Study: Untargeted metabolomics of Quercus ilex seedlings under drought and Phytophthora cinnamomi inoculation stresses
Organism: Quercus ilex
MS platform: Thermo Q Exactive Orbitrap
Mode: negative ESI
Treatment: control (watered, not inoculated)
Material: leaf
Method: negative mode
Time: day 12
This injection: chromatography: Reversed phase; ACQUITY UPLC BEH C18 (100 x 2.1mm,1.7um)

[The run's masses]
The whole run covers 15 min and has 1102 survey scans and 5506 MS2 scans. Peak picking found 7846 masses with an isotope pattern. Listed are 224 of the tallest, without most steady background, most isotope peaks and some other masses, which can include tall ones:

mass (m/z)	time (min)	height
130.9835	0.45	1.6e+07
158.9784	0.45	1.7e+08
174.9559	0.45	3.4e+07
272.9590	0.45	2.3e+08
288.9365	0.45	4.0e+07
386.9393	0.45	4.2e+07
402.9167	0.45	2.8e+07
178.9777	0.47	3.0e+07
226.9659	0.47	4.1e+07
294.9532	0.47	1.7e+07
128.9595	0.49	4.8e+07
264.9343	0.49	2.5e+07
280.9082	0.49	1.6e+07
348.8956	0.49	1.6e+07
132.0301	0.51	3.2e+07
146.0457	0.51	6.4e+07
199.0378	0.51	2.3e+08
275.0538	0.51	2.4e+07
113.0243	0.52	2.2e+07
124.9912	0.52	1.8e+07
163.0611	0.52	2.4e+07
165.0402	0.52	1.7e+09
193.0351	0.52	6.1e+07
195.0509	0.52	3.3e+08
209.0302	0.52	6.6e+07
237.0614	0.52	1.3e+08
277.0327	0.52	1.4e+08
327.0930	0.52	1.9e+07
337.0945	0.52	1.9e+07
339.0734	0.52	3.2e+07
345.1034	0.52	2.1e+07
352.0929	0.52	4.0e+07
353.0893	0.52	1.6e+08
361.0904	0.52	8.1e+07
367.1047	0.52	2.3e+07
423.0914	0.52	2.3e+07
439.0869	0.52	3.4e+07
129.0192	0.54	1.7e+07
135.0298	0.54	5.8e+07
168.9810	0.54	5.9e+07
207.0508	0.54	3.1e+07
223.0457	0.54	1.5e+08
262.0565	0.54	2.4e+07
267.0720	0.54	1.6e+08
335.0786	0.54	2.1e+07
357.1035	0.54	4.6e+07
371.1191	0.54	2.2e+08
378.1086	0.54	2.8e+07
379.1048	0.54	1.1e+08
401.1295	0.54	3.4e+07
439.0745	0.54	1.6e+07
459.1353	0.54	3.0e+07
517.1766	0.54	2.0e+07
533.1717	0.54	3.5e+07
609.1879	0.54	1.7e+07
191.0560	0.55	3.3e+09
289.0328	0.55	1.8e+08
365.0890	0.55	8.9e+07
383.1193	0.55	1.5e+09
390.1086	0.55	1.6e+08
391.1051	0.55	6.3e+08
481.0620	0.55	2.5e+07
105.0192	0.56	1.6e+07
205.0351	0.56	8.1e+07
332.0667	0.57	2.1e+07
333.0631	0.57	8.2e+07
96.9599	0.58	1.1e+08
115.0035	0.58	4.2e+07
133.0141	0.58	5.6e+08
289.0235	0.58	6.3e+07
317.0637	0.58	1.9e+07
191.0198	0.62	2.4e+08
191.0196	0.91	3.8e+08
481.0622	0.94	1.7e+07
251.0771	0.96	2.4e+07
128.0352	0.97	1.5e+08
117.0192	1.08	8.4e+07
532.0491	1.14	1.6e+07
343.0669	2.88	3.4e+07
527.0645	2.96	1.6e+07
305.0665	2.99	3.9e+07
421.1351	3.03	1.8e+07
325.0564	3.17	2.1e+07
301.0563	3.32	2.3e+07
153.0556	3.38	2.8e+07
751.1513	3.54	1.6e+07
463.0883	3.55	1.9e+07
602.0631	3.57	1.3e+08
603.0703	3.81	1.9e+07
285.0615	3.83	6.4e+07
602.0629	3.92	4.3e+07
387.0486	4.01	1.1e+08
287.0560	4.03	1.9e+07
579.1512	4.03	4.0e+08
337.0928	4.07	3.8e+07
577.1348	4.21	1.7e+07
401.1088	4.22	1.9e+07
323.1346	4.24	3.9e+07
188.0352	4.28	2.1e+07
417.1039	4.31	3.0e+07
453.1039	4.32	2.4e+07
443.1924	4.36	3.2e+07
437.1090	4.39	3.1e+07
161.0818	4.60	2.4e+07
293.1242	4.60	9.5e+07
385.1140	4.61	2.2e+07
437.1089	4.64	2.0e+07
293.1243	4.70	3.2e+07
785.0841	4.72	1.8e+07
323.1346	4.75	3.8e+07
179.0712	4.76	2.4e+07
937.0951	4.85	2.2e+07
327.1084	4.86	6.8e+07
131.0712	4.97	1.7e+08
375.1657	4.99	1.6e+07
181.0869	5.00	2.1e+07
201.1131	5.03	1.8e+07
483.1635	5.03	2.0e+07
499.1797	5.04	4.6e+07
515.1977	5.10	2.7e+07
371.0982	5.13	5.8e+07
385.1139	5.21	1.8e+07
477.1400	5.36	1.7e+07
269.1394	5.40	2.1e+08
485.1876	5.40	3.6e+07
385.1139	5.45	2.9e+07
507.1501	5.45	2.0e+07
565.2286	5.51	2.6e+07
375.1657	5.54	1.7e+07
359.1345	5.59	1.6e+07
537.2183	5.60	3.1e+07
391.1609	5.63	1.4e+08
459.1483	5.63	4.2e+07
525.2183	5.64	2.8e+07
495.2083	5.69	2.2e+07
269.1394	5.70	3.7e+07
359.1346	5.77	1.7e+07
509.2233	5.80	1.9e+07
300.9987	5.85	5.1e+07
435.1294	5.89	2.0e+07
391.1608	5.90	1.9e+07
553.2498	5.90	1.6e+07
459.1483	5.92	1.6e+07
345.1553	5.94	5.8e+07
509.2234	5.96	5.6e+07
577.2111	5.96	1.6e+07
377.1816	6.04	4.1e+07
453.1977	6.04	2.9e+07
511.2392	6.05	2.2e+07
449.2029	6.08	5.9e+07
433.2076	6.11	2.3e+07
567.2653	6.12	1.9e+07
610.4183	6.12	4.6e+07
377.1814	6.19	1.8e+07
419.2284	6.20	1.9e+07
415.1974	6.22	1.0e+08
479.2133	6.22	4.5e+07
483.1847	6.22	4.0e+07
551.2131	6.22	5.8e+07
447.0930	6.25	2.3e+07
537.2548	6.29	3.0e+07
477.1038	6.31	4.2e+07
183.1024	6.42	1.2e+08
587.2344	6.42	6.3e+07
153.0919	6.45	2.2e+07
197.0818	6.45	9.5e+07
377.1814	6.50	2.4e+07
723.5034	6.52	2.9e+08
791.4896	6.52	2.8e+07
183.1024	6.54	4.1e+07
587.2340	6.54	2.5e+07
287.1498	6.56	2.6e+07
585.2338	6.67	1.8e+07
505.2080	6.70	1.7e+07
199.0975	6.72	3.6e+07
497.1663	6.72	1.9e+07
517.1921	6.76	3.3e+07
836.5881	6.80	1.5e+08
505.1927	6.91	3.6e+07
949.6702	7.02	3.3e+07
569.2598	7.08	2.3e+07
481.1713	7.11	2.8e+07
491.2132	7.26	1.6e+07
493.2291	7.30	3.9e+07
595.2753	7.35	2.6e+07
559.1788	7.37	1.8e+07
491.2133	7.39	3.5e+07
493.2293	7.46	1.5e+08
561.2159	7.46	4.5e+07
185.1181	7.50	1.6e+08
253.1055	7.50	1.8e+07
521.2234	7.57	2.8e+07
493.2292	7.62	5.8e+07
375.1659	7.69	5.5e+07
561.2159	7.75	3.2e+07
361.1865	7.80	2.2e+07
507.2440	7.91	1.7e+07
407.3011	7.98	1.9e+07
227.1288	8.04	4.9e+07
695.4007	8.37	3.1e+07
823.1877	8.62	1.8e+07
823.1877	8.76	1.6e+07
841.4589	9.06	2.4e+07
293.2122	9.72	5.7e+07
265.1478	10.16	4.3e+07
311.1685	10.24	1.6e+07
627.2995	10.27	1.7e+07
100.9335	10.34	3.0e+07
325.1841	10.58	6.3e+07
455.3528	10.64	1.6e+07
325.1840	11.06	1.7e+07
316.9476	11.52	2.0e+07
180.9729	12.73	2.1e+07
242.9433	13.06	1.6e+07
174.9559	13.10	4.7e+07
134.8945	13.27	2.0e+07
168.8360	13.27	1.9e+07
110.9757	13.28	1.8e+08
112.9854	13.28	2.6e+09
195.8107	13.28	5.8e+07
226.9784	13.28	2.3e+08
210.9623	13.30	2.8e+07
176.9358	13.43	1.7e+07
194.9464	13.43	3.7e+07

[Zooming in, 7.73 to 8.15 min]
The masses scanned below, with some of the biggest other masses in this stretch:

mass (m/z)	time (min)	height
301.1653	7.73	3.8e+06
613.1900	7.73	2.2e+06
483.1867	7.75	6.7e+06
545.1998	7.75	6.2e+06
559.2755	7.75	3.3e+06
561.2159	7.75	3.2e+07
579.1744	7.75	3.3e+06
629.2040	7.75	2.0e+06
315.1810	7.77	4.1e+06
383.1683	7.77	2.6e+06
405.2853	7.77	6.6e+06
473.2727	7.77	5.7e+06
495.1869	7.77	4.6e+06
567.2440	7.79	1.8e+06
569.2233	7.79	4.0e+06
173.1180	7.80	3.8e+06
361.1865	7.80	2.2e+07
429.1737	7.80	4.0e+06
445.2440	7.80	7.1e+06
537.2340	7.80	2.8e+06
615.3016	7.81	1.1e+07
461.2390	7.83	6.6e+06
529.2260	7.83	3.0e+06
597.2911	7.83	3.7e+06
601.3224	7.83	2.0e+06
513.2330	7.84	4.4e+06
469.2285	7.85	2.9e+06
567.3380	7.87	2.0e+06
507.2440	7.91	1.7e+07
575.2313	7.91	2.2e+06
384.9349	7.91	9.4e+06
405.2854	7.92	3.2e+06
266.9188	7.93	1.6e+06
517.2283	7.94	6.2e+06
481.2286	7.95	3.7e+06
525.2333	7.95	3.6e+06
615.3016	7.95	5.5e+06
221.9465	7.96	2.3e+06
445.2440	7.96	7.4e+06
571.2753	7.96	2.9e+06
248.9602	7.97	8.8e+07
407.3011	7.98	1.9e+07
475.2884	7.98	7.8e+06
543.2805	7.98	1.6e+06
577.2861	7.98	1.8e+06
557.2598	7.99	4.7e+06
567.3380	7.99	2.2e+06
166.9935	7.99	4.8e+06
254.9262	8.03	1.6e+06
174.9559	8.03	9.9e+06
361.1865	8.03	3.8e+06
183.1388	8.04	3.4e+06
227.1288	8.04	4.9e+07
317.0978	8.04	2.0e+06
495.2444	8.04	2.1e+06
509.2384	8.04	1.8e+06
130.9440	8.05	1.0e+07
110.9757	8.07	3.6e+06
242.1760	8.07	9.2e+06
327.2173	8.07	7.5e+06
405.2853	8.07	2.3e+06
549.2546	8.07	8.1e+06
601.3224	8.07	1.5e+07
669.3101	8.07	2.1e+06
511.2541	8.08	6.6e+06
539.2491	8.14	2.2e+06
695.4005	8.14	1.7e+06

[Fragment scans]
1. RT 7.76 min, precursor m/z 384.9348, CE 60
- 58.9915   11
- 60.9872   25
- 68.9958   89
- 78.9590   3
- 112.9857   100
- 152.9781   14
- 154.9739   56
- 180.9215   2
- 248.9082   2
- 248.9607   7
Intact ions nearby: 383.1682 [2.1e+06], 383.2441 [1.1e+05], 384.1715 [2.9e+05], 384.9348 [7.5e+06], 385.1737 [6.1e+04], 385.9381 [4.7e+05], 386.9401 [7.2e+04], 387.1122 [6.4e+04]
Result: Reads as inorganic or metal-containing ion. Confidence 0.80.

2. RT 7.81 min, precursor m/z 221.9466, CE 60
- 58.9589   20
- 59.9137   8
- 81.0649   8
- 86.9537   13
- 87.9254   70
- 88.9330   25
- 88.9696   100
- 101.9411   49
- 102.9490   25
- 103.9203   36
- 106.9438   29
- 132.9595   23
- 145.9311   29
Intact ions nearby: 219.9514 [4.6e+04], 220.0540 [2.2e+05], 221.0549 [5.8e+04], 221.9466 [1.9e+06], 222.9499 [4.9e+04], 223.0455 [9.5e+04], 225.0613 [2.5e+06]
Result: Reads as inorganic or metal-containing ion. Confidence 0.80.

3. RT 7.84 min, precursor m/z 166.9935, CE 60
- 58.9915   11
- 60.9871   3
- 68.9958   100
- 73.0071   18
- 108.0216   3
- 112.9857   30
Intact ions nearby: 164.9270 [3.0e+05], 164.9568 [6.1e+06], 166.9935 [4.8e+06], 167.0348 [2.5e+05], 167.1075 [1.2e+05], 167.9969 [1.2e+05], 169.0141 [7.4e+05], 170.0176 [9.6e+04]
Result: [M-H]- of C3H2F6O, probably Hexafluoro-2-propanol, OC(C(F)(F)F)C(F)(F)F. Confidence 0.72.
Possible structures for C3H2F6O [M-H]- (probability):
Hexafluoro-2-propanol, OC(C(F)(F)F)C(F)(F)F, p=0.72
something else, p=0.28

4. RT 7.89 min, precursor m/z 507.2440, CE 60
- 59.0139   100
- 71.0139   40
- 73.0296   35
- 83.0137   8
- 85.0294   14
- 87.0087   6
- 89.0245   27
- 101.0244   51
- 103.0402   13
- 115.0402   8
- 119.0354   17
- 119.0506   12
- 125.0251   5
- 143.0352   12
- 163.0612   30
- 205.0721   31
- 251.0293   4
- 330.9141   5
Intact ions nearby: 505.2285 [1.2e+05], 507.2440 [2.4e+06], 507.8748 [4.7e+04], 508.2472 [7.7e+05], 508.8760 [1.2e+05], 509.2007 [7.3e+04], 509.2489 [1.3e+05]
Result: Fragment formulas: 205.0721 C8H13O6-, 163.0612 C6H11O5-, 101.0244 C4H5O3-, 73.0296 C3H5O2-, 71.0139 C3H3O2-, 59.0139 C2H3O2-. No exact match. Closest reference: 7-Hydroxy-3,7-dimethyl-3-octen-1-yl 6-O-(6-deoxy-alpha-L-mannopyranosyl)-beta-D-glucopyranoside, CC(=CCCC(C)(C)O)CCOC1OC(COC2OC(C)C(O)C(O)C2O)C(O)C(O)C1O ([M+HCOO]- 525.2553), shifted by -18.0106 (-H2O). Ion formula C23H39O12-. The formula is firmer than the structure.

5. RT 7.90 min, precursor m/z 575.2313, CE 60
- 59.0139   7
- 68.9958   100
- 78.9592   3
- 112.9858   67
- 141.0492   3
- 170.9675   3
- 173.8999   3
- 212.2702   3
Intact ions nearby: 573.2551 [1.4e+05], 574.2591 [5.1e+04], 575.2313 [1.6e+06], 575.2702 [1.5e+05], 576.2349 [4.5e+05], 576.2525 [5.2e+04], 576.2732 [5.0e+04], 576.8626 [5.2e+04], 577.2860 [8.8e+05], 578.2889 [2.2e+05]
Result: Composition C24H38F3O12-; not identified further. This ion alone may not settle the call. Confidence 0.96.

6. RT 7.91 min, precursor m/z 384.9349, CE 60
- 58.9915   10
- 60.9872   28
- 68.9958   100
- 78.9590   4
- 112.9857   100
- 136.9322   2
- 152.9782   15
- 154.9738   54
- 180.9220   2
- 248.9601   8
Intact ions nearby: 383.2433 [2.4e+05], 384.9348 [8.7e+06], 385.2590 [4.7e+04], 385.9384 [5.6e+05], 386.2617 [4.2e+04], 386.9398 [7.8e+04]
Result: Reads as inorganic or metal-containing ion. Confidence 0.80.

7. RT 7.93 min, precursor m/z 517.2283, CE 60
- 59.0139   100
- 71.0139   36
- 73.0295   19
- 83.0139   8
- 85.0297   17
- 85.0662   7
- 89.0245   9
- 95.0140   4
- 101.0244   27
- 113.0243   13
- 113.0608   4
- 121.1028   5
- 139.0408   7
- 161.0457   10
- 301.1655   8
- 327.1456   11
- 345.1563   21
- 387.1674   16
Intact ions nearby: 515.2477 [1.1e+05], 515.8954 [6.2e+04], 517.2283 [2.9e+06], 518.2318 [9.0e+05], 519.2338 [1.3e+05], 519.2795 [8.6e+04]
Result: Composition C24H37O12-; not identified further. Confidence 0.99.

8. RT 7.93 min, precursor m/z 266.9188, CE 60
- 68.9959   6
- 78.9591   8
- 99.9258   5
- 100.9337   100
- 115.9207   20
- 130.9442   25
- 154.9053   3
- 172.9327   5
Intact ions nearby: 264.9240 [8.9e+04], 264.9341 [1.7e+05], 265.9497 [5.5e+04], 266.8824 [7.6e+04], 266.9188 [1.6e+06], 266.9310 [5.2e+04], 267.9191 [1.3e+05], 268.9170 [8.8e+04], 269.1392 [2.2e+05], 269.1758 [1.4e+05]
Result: Reads as inorganic or metal-containing ion. Confidence 0.80.

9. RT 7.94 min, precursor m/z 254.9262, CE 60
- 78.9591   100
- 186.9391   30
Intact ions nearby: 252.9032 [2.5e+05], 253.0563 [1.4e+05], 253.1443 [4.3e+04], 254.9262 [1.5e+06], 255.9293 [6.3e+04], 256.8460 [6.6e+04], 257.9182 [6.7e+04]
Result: Reads as inorganic or metal-containing ion. Confidence 0.65.

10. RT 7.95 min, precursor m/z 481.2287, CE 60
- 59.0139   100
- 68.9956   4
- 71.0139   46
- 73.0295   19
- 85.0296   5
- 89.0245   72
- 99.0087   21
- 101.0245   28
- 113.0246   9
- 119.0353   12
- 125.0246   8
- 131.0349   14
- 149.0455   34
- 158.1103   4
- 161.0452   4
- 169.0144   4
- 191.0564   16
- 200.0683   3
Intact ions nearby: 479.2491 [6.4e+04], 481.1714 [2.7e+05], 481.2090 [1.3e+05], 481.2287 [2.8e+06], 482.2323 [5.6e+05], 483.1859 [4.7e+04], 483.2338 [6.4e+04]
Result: Composition C21H37O12-; not identified further. Confidence 1.00.

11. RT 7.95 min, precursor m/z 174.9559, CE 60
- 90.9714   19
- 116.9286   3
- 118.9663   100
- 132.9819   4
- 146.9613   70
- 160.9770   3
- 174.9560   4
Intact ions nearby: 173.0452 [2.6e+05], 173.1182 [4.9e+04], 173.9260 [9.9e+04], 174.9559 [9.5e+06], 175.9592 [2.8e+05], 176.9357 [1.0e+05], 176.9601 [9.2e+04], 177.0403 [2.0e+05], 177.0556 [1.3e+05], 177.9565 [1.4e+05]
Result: Reads as calcium adduct ion (CaC3H3O6-). Confidence 0.89.

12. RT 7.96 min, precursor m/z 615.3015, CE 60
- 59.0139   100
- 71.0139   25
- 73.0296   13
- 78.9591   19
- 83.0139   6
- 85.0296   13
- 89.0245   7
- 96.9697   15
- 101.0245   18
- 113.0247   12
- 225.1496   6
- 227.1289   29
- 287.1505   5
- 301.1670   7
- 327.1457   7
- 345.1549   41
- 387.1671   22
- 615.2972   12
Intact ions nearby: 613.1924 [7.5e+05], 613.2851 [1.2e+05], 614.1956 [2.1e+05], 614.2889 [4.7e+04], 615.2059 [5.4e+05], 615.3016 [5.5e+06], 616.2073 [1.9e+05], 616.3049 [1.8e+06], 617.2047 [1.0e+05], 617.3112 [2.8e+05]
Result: Best ion formula, uncertain: C30H47O13-. Confidence 0.81.

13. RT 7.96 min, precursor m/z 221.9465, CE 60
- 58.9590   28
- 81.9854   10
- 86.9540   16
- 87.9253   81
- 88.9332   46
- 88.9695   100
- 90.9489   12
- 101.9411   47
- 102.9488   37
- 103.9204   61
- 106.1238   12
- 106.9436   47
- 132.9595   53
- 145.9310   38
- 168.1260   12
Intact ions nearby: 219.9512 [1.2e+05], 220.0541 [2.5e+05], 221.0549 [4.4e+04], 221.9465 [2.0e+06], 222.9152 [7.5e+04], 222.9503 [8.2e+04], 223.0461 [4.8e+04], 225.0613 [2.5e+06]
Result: Reads as inorganic or metal-containing ion. Confidence 0.80.

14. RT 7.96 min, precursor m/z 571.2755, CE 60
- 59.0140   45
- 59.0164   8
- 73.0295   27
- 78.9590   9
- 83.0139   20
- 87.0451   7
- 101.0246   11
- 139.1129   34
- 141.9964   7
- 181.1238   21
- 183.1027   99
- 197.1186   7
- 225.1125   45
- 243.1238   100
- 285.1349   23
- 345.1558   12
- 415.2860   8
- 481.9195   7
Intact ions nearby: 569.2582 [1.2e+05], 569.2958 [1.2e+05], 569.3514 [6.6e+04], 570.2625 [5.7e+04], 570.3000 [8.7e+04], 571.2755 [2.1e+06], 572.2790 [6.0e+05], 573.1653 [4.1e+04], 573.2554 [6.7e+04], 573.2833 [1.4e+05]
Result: Assigned product ions: 243.1238 C12H19O5-, 183.1027 C10H15O3-, 59.0140 C2H3O2-. Best ion formula, uncertain: C28H43O12-. Confidence 0.89.

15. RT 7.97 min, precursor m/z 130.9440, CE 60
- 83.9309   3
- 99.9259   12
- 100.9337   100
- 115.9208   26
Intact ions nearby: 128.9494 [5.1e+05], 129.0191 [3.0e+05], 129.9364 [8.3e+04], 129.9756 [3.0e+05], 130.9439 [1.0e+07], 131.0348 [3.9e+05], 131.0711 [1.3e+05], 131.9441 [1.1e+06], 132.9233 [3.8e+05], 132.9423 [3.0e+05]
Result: Reads as inorganic or metal-containing ion. Confidence 0.80.

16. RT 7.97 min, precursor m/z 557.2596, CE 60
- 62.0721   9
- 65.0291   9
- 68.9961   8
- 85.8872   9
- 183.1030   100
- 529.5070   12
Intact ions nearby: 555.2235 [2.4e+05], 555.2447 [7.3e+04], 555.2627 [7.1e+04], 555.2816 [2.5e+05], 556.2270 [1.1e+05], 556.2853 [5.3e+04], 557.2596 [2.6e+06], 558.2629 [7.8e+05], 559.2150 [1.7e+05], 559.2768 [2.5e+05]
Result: [M+HCOO]- of C26H40O10; a weak lead is Cuniloside, CC(C)(O)C1CC=C(C(=O)OCC2OC(OC(=O)C3=CCC(C(C)(C)O)CC3)C(O)C(O)C2O)CC1 or something close to it. Confidence 0.57.

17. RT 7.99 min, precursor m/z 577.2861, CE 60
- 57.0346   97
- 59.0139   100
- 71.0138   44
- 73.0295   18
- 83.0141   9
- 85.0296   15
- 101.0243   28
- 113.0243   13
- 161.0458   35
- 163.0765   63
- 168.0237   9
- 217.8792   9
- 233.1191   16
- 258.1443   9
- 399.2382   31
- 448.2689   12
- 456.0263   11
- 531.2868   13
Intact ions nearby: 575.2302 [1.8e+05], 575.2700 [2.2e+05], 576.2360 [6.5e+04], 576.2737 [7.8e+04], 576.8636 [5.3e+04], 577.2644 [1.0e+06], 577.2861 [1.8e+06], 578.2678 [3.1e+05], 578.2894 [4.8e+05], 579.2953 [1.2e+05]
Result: Composition C27H45O13-; not identified further. Confidence 0.99.

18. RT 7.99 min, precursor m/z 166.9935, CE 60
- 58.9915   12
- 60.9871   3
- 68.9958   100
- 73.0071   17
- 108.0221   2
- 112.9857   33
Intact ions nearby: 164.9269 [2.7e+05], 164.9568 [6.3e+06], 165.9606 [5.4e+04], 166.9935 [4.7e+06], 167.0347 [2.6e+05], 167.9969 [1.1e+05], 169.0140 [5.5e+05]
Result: [M-H]- of C3H2F6O, probably Hexafluoro-2-propanol, OC(C(F)(F)F)C(F)(F)F. Confidence 0.72.
Possible structures for C3H2F6O [M-H]- (probability):
Hexafluoro-2-propanol, OC(C(F)(F)F)C(F)(F)F, p=0.72
something else, p=0.28

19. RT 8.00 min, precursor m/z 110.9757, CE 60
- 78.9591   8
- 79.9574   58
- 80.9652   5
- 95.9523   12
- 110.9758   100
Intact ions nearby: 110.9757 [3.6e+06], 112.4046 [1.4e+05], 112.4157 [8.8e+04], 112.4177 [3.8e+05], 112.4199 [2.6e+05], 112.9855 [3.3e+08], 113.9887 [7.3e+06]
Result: [M-H]- of CH4O4S, probably Methyl bisulfate, COS(=O)(=O)O. Confidence 0.81. Likely class: Organic sulfuric acids and derivatives.
Possible structures for CH4O4S [M-H]- (probability):
Methyl bisulfate, COS(=O)(=O)O, p=0.81
something else, p=0.19

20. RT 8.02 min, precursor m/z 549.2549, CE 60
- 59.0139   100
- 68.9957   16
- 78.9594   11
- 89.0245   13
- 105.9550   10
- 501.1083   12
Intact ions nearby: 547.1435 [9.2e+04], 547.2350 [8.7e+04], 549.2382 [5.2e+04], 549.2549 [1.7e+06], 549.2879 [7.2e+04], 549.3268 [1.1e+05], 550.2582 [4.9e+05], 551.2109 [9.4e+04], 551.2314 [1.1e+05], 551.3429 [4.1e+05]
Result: Best ion formula, uncertain: C25H41O13-. Confidence 0.50.

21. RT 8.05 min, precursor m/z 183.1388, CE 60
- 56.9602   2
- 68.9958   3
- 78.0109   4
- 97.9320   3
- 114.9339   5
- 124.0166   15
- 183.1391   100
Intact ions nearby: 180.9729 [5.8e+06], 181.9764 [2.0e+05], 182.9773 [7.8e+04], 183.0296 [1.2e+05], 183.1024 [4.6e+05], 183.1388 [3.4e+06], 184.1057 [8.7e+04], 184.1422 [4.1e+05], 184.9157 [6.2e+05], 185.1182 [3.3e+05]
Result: Composition C11H19O2-; not identified further. Possibly formed in the source.

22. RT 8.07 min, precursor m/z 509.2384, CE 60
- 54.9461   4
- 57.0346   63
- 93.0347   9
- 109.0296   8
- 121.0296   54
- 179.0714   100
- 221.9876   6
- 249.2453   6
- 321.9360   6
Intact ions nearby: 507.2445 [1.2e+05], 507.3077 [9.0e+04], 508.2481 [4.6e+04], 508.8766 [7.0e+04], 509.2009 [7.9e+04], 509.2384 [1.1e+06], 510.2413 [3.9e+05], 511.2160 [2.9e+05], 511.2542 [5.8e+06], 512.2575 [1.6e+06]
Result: By mass alone: 109.0296 C6H5O2-, 93.0347 C6H5O-, 57.0346 C3H5O-. Ranked ion formulas (unconfirmed): C26H37O10- 0.88. If right, neutral C26H38O10, [M-H]-.

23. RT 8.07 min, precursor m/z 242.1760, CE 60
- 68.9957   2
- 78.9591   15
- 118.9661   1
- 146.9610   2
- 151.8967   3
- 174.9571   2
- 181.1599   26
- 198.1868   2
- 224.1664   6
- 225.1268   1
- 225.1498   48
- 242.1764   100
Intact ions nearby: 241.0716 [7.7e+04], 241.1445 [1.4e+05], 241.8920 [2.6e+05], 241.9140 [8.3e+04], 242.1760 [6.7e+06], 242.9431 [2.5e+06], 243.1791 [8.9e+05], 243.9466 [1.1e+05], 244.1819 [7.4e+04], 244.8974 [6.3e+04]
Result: C13H24NO3-; most likely C13H25NO3 as [M-H]-. No structure assigned. Confidence 0.97. Likely class: Fatty Acyls.
Possible structures for C13H25NO3 [M-H]- (probability):
13-amino-13-oxotridecanoic acid, NC(=O)CCCCCCCCCCCC(=O)O (in silico), p=0.17
something else, p=0.83

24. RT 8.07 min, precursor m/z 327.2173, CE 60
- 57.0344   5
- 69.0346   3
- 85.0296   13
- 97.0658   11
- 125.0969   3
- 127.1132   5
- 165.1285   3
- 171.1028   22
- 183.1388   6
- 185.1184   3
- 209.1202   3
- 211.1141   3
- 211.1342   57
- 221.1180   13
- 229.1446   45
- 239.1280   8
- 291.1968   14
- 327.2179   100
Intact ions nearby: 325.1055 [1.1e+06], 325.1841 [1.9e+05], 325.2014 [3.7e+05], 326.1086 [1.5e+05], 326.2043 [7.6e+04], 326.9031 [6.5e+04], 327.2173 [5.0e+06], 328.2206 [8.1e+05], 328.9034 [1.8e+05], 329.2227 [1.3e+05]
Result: FA 18:2;O3, C18H32O5, [M-H]- (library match). The places of the oxygens and of any double bond are not determined.

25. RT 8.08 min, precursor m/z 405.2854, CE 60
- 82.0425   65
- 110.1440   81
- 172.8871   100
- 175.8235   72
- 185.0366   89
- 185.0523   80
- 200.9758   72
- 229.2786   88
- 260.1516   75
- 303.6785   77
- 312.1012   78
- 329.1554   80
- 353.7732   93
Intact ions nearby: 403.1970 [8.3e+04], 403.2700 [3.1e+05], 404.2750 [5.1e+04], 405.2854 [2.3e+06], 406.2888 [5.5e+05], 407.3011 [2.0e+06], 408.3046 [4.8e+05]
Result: Best ion formula, uncertain: C21H41O7-. A better scan would help confirm this. Much of the strong signal is not assigned to this ion.

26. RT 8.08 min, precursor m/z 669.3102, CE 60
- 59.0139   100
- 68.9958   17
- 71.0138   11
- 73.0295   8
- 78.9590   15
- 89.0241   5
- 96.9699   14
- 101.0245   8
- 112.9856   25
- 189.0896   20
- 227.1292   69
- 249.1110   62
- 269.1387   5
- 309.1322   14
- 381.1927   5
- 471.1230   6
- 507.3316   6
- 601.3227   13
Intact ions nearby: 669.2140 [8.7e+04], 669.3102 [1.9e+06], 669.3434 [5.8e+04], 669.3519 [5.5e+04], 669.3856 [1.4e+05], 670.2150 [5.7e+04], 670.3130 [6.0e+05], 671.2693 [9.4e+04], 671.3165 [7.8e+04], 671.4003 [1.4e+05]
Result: By mass alone: 101.0245 C4H5O3-, 89.0241 C3H5O3-, 73.0295 C3H5O2-, 71.0138 C3H3O2-, 59.0139 C2H3O2-.

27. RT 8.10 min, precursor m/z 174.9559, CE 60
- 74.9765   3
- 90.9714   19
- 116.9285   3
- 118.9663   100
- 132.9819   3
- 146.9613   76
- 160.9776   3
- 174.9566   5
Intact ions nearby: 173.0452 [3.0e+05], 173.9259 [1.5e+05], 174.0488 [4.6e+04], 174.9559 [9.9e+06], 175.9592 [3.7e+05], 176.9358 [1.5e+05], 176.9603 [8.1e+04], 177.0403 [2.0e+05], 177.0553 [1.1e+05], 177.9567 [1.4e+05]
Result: Reads as calcium adduct ion (CaC3H3O6-). Confidence 0.89.

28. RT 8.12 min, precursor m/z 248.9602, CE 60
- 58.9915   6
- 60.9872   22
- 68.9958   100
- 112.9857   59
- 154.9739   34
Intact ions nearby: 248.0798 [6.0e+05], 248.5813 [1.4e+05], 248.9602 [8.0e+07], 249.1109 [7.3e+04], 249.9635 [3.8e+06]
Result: Reads as inorganic or metal-containing ion. Confidence 0.80.

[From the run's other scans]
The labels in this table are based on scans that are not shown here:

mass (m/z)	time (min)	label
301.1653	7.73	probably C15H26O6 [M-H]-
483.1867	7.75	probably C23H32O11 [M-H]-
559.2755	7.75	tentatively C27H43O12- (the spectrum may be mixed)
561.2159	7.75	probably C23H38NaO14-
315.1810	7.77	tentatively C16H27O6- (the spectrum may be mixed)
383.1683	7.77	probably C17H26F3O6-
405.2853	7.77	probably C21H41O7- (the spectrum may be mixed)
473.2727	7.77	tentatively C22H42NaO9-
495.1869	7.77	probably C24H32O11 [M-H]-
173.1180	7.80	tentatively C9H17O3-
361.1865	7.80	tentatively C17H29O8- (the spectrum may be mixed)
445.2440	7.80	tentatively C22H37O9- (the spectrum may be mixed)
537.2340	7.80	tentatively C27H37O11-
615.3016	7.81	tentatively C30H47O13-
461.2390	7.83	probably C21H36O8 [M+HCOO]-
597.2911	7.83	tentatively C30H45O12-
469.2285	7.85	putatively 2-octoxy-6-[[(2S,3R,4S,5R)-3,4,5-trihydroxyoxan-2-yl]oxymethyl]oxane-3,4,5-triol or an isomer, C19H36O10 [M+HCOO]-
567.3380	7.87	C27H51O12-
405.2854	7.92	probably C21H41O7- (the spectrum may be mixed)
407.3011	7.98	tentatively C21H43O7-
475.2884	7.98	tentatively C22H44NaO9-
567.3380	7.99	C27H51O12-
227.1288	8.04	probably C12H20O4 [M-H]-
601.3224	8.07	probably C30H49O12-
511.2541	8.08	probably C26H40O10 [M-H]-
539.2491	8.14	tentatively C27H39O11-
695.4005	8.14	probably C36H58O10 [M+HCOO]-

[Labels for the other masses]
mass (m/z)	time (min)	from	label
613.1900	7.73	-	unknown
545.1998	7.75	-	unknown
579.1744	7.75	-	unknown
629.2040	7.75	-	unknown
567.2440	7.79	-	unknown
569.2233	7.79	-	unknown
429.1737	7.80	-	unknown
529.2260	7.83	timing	probably [M+HCOO+HCOONa]- of the molecule that gives 461.2390 (C21H36O8)
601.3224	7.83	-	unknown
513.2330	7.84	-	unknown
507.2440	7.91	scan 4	C23H39O12-
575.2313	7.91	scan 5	probably C24H38F3O12-
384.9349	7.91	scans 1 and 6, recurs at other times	probably an inorganic or metal-containing ion (perhaps background, or a peak's tail)
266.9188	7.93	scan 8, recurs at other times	probably an inorganic or metal-containing ion (perhaps background, or a peak's tail)
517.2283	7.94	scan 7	C24H37O12-
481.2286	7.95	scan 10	C21H37O12-
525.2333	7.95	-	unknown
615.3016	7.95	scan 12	tentatively C30H47O13-
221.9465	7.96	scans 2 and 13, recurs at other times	probably an inorganic or metal-containing ion (perhaps background, or a peak's tail)
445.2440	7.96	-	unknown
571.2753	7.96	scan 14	tentatively C28H43O12-
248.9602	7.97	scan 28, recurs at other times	probably an inorganic or metal-containing ion (perhaps background, or a peak's tail)
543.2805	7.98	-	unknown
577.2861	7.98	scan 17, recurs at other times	C27H45O13- (perhaps background, or a peak's tail)
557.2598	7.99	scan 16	tentatively Cuniloside or an isomer, C26H40O10 [M+HCOO]-
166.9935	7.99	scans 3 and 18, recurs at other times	likely Hexafluoro-2-propanol, C3H2F6O [M-H]- (perhaps background, or a peak's tail)
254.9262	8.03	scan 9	probably an inorganic or metal-containing ion
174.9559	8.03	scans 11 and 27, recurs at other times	probably a calcium adduct ion (perhaps background, or a peak's tail)
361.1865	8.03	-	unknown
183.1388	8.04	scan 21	probably C11H19O2-
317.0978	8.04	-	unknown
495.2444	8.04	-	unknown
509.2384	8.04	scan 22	unknown
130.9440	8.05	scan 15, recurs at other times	probably an inorganic or metal-containing ion (perhaps background, or a peak's tail)
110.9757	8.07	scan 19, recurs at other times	likely Methyl bisulfate, CH4O4S [M-H]- (perhaps background, or a peak's tail)
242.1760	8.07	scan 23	probably C13H25NO3 [M-H]-
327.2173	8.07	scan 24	putatively FA 18:2;O3, C18H32O5 [M-H]-
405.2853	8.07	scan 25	tentatively C21H41O7- (the spectrum may be mixed)
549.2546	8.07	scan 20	tentatively C25H41O13-
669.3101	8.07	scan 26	unknown

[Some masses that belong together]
- At 7.83 min, 2 masses probably come from one molecule, C21H36O8: 461.2390 [M+HCOO]- and 529.2260 [M+HCOO+HCOONa]-.